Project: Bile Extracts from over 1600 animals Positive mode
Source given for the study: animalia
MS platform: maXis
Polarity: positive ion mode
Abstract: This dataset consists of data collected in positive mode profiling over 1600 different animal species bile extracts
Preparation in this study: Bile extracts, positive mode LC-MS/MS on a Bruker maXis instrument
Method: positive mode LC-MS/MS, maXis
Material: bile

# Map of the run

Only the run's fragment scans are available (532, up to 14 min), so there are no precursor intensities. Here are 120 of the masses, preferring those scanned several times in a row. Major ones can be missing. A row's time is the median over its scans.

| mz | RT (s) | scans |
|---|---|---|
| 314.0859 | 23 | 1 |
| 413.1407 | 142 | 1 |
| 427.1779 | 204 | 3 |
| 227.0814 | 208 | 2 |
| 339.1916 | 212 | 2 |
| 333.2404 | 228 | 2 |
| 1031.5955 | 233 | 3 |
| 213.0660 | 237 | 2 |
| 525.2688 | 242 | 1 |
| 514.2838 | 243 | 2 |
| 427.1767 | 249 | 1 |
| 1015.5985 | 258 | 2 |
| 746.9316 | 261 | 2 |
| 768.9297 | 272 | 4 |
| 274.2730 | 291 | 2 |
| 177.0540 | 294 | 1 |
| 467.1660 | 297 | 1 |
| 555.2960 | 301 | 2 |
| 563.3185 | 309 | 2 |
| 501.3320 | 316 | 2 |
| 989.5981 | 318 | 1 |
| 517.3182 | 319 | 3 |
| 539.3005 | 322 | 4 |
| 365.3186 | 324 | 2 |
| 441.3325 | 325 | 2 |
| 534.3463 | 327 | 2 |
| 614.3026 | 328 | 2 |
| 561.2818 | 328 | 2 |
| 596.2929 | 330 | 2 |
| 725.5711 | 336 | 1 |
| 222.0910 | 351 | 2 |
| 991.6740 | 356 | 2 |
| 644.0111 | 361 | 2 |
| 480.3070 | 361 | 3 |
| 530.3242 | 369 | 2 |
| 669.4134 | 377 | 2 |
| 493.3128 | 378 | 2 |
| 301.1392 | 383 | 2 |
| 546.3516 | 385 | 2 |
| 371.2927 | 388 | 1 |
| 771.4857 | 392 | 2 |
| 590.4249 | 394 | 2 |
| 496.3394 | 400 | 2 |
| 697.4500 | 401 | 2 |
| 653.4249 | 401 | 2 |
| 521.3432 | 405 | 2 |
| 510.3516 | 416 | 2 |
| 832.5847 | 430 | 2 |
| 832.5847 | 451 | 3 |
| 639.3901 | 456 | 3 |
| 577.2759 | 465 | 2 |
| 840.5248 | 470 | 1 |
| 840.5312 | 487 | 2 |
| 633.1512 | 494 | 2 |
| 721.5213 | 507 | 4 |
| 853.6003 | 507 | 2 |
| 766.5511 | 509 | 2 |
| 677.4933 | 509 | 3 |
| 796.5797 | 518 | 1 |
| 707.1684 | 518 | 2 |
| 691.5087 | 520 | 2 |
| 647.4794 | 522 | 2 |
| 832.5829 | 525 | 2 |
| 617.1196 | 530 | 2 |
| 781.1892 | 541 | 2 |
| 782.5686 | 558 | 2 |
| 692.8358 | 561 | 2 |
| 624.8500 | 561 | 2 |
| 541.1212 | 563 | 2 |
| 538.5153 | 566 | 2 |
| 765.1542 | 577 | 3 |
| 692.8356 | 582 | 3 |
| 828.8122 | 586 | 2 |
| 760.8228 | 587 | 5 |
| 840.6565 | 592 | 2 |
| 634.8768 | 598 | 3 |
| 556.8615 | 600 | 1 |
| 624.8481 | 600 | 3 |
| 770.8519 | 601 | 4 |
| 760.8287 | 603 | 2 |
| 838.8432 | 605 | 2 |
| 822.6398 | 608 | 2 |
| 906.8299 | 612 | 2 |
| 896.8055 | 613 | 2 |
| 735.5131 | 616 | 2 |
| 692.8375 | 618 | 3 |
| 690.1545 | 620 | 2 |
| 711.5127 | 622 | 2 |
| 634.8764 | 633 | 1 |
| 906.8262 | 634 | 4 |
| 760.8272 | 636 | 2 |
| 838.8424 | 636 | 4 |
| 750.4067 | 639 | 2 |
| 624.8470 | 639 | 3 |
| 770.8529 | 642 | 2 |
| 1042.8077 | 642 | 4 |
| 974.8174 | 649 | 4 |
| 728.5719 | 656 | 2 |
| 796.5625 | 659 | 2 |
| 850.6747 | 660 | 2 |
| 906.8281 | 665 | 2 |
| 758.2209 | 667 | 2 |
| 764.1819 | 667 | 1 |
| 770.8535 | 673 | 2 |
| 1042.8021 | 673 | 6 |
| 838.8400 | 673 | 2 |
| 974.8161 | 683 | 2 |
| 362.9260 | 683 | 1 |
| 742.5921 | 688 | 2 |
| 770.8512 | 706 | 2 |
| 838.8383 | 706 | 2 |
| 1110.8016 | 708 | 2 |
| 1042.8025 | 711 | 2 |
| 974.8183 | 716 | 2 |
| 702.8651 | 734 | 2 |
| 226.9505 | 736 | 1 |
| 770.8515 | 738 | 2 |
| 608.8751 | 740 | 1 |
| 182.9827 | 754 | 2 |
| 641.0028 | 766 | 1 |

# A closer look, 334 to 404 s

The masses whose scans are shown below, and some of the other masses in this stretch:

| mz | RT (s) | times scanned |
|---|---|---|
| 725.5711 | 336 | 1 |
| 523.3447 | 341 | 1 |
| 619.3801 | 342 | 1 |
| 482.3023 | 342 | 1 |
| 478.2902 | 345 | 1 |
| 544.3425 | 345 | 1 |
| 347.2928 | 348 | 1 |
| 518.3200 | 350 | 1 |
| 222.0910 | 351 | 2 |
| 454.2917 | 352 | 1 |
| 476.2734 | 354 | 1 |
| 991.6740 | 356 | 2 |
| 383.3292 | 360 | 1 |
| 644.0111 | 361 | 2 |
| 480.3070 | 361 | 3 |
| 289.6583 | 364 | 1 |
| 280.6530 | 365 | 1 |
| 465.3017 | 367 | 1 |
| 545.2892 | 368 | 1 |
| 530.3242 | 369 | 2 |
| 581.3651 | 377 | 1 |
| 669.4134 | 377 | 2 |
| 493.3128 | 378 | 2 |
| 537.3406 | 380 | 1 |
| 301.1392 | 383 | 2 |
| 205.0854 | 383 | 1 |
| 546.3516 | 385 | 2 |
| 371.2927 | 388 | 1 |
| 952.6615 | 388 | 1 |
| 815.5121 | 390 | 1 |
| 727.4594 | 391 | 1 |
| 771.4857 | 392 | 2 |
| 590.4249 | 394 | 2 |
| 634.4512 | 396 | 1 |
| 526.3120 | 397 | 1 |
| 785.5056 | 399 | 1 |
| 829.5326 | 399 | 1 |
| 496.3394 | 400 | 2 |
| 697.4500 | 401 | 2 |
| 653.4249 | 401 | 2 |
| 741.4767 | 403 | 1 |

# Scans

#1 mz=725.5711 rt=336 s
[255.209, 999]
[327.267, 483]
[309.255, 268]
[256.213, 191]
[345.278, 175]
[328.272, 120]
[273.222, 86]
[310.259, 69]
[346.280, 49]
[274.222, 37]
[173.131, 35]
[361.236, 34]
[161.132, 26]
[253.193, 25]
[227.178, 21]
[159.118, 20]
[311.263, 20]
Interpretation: Best ion formula, uncertain: C46H77O6+. Class: Steroids and steroid derivatives.
Peak assignments:
  255.209 = C19H27+
  273.222 = C19H29O+
  309.255 = C23H33+
  327.267 = C23H35O+
  345.278 = C23H37O2+

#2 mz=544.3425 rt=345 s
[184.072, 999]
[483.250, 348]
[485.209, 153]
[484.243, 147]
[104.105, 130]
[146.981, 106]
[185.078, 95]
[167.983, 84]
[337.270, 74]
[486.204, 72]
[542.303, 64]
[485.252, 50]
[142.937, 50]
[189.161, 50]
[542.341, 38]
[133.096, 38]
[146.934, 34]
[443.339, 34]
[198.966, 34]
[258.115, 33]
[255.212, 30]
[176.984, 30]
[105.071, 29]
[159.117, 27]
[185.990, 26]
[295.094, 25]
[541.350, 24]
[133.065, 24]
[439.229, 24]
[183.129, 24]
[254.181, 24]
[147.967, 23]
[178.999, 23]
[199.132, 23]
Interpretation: A weak lead: LPC 20:4, C28H50NO7P, [M+H]+.
Peak assignments:
  184.072 = C5H15NO4P+
  189.161 = C14H21+
  337.270 = C21H37O3+

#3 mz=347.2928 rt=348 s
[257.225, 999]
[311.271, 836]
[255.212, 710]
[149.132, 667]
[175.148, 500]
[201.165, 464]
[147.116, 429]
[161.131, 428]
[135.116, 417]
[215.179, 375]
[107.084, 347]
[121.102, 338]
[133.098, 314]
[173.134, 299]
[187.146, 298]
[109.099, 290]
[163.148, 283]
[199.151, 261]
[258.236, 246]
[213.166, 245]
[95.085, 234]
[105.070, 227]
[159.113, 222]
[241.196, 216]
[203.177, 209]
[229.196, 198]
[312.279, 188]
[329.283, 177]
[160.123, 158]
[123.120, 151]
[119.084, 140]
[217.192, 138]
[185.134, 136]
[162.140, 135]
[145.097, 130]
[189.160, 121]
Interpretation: Best ion formula, uncertain: C23H39O2+. Class: Steroids and steroid derivatives.
Peak assignments:
  95.085 = C7H11+
  105.070 = C8H9+
  107.084 = C8H11+
  119.084 = C9H11+
  121.102 = C9H13+
  135.116 = C10H15+
  147.116 = C11H15+
  149.132 = C11H17+
  161.131 = C12H17+
  163.148 = C12H19+
  175.148 = C13H19+
  187.146 = C14H19+
  203.177 = C15H23+
  215.179 = C16H23+
  229.196 = C17H25+
  257.225 = C19H29+
  311.271 = C23H35+
  329.283 = C23H37O+

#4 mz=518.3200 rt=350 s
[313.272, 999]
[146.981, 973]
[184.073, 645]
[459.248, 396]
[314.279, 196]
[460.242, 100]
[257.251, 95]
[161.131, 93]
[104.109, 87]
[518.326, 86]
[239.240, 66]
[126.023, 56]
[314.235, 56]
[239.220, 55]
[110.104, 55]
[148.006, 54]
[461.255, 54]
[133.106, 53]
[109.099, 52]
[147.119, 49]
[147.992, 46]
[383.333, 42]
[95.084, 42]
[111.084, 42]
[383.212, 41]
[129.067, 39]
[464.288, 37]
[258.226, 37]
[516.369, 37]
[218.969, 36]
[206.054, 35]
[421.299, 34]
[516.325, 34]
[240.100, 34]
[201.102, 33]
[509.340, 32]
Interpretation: A weak lead: LPC 16:0, C24H50NO7P, [M+Na]+.
Peak assignments:
  95.084 = C7H11+
  146.981 = C2H5NaO4P+
  161.131 = C12H17+
  313.272 = C19H37O3+
  459.248 = C21H41NaO7P+
  460.242 = C20H40NNaO7P+

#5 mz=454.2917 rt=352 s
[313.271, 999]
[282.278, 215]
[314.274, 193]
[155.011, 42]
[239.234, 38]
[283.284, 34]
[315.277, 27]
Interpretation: LPE 16:0, C21H44NO7P, [M+H]+; lysophosphatidylethanolamine by its class-specific fragments.
Peak assignments:
  282.278 = C18H36NO+
  313.271 = C19H37O3+

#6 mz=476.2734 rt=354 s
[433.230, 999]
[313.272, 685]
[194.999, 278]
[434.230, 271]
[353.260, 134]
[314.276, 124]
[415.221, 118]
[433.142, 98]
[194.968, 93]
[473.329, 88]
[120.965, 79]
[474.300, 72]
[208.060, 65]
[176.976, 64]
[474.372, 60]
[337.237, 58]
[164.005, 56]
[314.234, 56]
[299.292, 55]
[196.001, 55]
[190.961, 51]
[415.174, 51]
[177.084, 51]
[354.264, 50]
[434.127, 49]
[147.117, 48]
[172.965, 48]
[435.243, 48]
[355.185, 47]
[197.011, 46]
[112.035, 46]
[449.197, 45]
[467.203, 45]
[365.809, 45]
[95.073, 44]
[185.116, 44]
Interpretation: Elutes with scan 5, and together they fit one molecule, C21H44NO7P, as [M+H]+ there and [M+Na]+ here. A weak lead: LPE 16:0, C21H44NO7P, [M+Na]+.
Peak assignments:
  112.035 = C3H7NNaO2+
  147.117 = C11H15+
  185.116 = C10H17O3+
  299.292 = C19H39O2+
  313.272 = C19H37O3+
  337.237 = C20H33O4+
  355.185 = C15H32O7P+
  415.221 = C19H37NaO6P+
  433.230 = C19H39NaO7P+
  435.243 = C19H41NaO7P+

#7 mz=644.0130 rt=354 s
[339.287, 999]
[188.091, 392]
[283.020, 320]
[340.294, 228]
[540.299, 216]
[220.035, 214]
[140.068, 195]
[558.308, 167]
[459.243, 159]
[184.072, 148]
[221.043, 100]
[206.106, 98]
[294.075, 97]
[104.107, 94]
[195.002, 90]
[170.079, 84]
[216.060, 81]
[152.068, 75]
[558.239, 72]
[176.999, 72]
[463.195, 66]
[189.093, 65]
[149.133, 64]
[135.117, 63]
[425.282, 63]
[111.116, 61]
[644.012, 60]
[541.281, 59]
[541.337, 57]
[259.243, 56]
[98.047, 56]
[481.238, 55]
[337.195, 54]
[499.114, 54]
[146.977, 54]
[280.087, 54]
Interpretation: Low-mass fragments fit 149.133 C11H17+, 135.117 C10H15+, 111.116 C8H15+, 104.107 C5H14NO+. No confident formula. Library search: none.

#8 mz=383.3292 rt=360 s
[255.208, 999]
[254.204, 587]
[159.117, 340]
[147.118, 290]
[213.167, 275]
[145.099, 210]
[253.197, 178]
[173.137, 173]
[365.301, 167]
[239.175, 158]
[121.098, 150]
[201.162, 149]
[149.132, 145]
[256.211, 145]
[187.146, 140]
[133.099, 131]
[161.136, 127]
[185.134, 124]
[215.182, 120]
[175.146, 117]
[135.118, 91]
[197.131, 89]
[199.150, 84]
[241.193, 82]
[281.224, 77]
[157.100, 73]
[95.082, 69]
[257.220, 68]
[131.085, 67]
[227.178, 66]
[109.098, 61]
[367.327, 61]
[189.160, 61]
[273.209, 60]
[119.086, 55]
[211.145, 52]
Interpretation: Best ion formula, uncertain: C27H43O+. This scan alone may not settle the call.

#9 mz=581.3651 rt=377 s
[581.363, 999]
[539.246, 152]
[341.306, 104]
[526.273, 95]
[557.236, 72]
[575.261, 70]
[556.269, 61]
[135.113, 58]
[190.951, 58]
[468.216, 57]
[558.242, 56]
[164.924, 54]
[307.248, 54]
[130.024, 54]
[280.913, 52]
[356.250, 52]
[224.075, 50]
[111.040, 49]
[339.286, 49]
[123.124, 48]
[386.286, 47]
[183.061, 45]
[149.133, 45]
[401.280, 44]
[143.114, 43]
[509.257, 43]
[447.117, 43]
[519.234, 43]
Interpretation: Ion formula C30H54NaO9+; adduct and structure open. This ion alone may not settle the call.

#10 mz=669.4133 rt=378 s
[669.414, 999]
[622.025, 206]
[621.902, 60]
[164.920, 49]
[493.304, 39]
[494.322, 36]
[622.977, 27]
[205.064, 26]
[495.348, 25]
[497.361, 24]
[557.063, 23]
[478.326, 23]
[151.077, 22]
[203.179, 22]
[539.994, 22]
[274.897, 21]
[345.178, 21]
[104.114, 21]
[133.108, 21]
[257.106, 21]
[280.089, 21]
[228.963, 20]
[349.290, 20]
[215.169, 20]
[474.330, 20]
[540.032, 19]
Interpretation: Best ion formula, uncertain: C34H62NaO11+. This ion alone may not settle the call.

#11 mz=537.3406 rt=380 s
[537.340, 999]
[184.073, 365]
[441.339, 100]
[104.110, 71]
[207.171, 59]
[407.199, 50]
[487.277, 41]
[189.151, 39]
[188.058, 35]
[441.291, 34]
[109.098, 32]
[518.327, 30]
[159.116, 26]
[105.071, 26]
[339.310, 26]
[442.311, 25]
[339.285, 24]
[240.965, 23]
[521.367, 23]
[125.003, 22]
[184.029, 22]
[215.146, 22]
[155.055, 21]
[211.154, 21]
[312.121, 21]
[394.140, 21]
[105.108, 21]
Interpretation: Low-mass fragments fit 159.116 C12H15+, 105.071 C8H9+. No confident formula. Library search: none.

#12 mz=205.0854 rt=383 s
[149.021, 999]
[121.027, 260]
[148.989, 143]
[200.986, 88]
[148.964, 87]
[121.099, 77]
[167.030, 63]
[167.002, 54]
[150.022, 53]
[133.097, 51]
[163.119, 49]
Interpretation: Ion formula C12H13O3+; adduct and structure open. This scan alone may not settle the call. Much of the strong signal is not assigned to this ion.

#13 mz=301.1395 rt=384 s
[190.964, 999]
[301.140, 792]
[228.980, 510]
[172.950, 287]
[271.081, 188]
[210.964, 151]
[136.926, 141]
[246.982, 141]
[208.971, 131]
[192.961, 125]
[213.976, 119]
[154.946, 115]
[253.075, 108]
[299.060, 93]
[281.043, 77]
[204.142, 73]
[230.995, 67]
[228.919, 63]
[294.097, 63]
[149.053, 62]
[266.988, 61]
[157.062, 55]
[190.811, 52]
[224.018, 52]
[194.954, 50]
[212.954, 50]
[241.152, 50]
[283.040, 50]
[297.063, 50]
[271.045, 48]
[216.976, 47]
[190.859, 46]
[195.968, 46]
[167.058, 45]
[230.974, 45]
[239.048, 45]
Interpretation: Best ion formula, uncertain: C16H22NaO4+. This ion alone may not settle the call. Much of the strong signal is not assigned to this ion.

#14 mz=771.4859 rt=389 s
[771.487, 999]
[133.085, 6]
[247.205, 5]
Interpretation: A weak lead: PS 34:5, C40H68NO10P, [M+NH4]+. This scan alone may not settle the call.
Peak assignments:
  247.205 = C17H27O+
  771.487 = C40H72N2O10P+ (precursor)

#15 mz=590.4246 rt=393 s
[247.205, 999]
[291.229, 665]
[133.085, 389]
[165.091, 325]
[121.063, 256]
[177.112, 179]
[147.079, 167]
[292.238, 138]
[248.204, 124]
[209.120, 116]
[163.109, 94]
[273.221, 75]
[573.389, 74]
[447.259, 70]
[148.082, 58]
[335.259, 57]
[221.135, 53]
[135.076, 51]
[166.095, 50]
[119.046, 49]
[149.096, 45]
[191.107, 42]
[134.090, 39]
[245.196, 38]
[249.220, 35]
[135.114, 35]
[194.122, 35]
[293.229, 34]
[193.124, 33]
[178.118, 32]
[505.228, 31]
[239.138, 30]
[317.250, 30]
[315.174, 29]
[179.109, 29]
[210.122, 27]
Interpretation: Tentatively CCCCCCCCCc1ccc(OCCOCCOCCOCCOCCOCCOCCOCCO)cc1 or a related isomer (C31H56O9, [M+NH4]+).
Ranked candidates for C31H56O9 [M+NH4]+:
  CCCCCCC(C)(C)c1ccc(OCCOCCOCCOCCOCCOCCOCCOCCO)cc1: 0.19
  CCCCCCCCCc1ccc(OCCOCCOCCOCCOCCOCCOCCOCCO)cc1: 0.19
  none of these: 0.62
Peak assignments:
  121.063 = C8H9O+
  147.079 = C10H11O+
  149.096 = C10H13O+
  165.091 = C10H13O2+
  247.205 = C17H27O+
  273.221 = C19H29O+
  291.229 = C19H31O2+
  447.259 = C22H39O9+

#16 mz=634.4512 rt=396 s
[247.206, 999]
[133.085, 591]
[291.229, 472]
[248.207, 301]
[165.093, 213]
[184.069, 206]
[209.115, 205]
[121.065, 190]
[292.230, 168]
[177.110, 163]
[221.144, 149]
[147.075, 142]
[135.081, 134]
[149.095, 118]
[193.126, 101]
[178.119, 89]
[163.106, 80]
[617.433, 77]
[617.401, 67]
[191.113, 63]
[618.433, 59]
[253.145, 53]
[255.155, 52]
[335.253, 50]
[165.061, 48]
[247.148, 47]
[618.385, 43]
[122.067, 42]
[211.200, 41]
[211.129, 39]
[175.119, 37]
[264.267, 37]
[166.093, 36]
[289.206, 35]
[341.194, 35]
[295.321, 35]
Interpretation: [M+NH4]+ of C33H60O10; best candidate, uncertain: Nonoxynol-9, CCCCCCCCCc1ccc(OCCOCCOCCOCCOCCOCCOCCOCCOCCO)cc1.
Ranked candidates for C33H60O10 [M+NH4]+:
  Nonoxynol-9, CCCCCCCCCc1ccc(OCCOCCOCCOCCOCCOCCOCCOCCOCCO)cc1: 0.50
  CCC(C)CCC(CC)c1ccc(OCCOCCOCCOCCOCCOCCOCCOCCOCCO)cc1: 0.07
  CCC(C)CC(C)(CC)c1ccc(OCCOCCOCCOCCOCCOCCOCCOCCOCCO)cc1: 0.06
  CCCCCCC(C)(C)c1ccc(OCCOCCOCCOCCOCCOCCOCCOCCOCCO)cc1: 0.05
  none of these: 0.32
Peak assignments:
  121.065 = C8H9O+
  133.085 = C6H13O3+
  149.095 = C10H13O+
  177.110 = C8H17O4+
  209.115 = C12H17O3+
  247.148 = C19H19+
  247.206 = C17H27O+
  291.229 = C19H31O2+

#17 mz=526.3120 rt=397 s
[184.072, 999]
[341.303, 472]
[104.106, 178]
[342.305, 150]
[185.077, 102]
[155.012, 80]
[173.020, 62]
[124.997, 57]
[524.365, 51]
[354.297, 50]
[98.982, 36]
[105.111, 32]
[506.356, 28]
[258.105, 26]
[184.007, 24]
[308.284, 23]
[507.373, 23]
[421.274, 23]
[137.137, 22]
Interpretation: A weak lead: LPS 18:0, C24H48NO9P, [M+H]+.
Peak assignments:
  104.106 = C5H14NO+
  173.020 = C3H10O6P+
  184.072 = C5H15NO4P+
  341.303 = C21H41O3+
  354.297 = C21H40NO3+

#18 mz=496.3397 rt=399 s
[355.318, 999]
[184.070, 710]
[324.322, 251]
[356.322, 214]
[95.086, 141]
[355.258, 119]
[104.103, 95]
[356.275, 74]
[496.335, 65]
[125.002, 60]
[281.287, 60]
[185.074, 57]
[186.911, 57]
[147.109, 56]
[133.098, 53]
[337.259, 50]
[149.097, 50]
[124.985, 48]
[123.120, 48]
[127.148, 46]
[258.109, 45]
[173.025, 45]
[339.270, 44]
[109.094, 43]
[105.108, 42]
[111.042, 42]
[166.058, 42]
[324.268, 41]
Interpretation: Ion formula C24H51NO7P+; adduct and structure open. This scan alone may not settle the call.
Peak assignments:
  95.086 = C7H11+
  127.148 = C9H19+
  258.109 = C8H21NO6P+
  324.322 = C21H42NO+
  355.258 = C17H40O5P+
  355.318 = C22H43O3+
  496.335 = C24H51NO7P+ (precursor)

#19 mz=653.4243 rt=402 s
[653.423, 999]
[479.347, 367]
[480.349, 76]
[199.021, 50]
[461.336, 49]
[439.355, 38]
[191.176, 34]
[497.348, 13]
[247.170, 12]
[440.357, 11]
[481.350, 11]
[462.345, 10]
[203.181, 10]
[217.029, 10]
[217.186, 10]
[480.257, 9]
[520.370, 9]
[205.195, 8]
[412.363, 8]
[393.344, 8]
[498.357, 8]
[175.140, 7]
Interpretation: Best ion formula, uncertain: C34H62NaO10+. This ion alone may not settle the call.
Peak assignments:
  199.021 = C6H8NaO6+
  439.355 = C28H48NaO2+
  479.347 = C32H47O3+
  653.423 = C34H62NaO10+ (precursor)

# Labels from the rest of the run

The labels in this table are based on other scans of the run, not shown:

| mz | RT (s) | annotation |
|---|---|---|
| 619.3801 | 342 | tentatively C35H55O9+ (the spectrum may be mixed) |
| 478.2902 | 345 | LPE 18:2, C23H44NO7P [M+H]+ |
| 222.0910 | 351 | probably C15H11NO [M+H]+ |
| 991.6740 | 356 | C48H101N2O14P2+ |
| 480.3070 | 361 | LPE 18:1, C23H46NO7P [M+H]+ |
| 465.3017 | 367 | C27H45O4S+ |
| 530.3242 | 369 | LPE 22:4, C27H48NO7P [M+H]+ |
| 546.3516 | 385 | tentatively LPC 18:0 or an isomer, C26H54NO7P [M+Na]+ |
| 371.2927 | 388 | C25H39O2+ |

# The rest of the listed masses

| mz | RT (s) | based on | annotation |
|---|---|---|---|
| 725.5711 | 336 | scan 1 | tentatively C46H77O6+ |
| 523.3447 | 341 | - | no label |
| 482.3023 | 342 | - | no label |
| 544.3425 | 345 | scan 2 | tentatively LPC 20:4, C28H50NO7P [M+H]+ |
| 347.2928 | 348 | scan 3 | tentatively C23H39O2+ |
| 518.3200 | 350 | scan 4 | tentatively LPC 16:0, C24H50NO7P [M+Na]+ |
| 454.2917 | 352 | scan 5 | LPE 16:0, C21H44NO7P [M+H]+ |
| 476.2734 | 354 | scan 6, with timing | probably [M+Na]+ of the molecule that gives 454.2917 (LPE 16:0) |
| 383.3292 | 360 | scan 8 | tentatively C27H43O+ |
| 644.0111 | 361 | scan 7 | no label |
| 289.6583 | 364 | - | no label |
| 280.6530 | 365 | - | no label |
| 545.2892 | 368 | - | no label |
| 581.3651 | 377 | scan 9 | probably C30H54NaO9+ |
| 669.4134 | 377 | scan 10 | tentatively C34H62NaO11+ |
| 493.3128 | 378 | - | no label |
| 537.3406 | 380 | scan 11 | no label |
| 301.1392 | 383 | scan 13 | tentatively C16H22NaO4+ (the spectrum may be mixed) |
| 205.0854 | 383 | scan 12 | probably C12H13O3+ (the spectrum may be mixed) |
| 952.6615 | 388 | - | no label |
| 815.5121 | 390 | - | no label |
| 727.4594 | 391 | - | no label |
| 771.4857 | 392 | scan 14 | tentatively PS 34:5, C40H68NO10P [M+NH4]+ |
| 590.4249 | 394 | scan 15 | tentatively CCCCCCCCCc1ccc(OCCOCCOCCOCCOCCOCCOCCOCCO)cc1 or an isomer, C31H56O9 [M+NH4]+, usually a lab contaminant |
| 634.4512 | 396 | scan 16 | tentatively Nonoxynol-9, C33H60O10 [M+NH4]+, usually a lab contaminant |
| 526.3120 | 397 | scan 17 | tentatively LPS 18:0, C24H48NO9P [M+H]+ |
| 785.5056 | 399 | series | probably an ethoxylated polymer, one of a series 44.026 Da apart in neutral mass |
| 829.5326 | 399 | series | probably an ethoxylated polymer, one of a series 44.026 Da apart in neutral mass |
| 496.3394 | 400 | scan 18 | probably C24H51NO7P+ |
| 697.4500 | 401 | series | probably an ethoxylated polymer, one of a series 44.026 Da apart in neutral mass |
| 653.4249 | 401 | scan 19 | tentatively C34H62NaO10+, in a PEG-type series, so probably a contaminant |
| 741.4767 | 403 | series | probably an ethoxylated polymer, one of a series 44.026 Da apart in neutral mass |

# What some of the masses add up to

- At 352 s, 2 masses probably come from one molecule, LPE 16:0 (C21H44NO7P): 454.2917 [M+H]+ and 476.2734 [M+Na]+.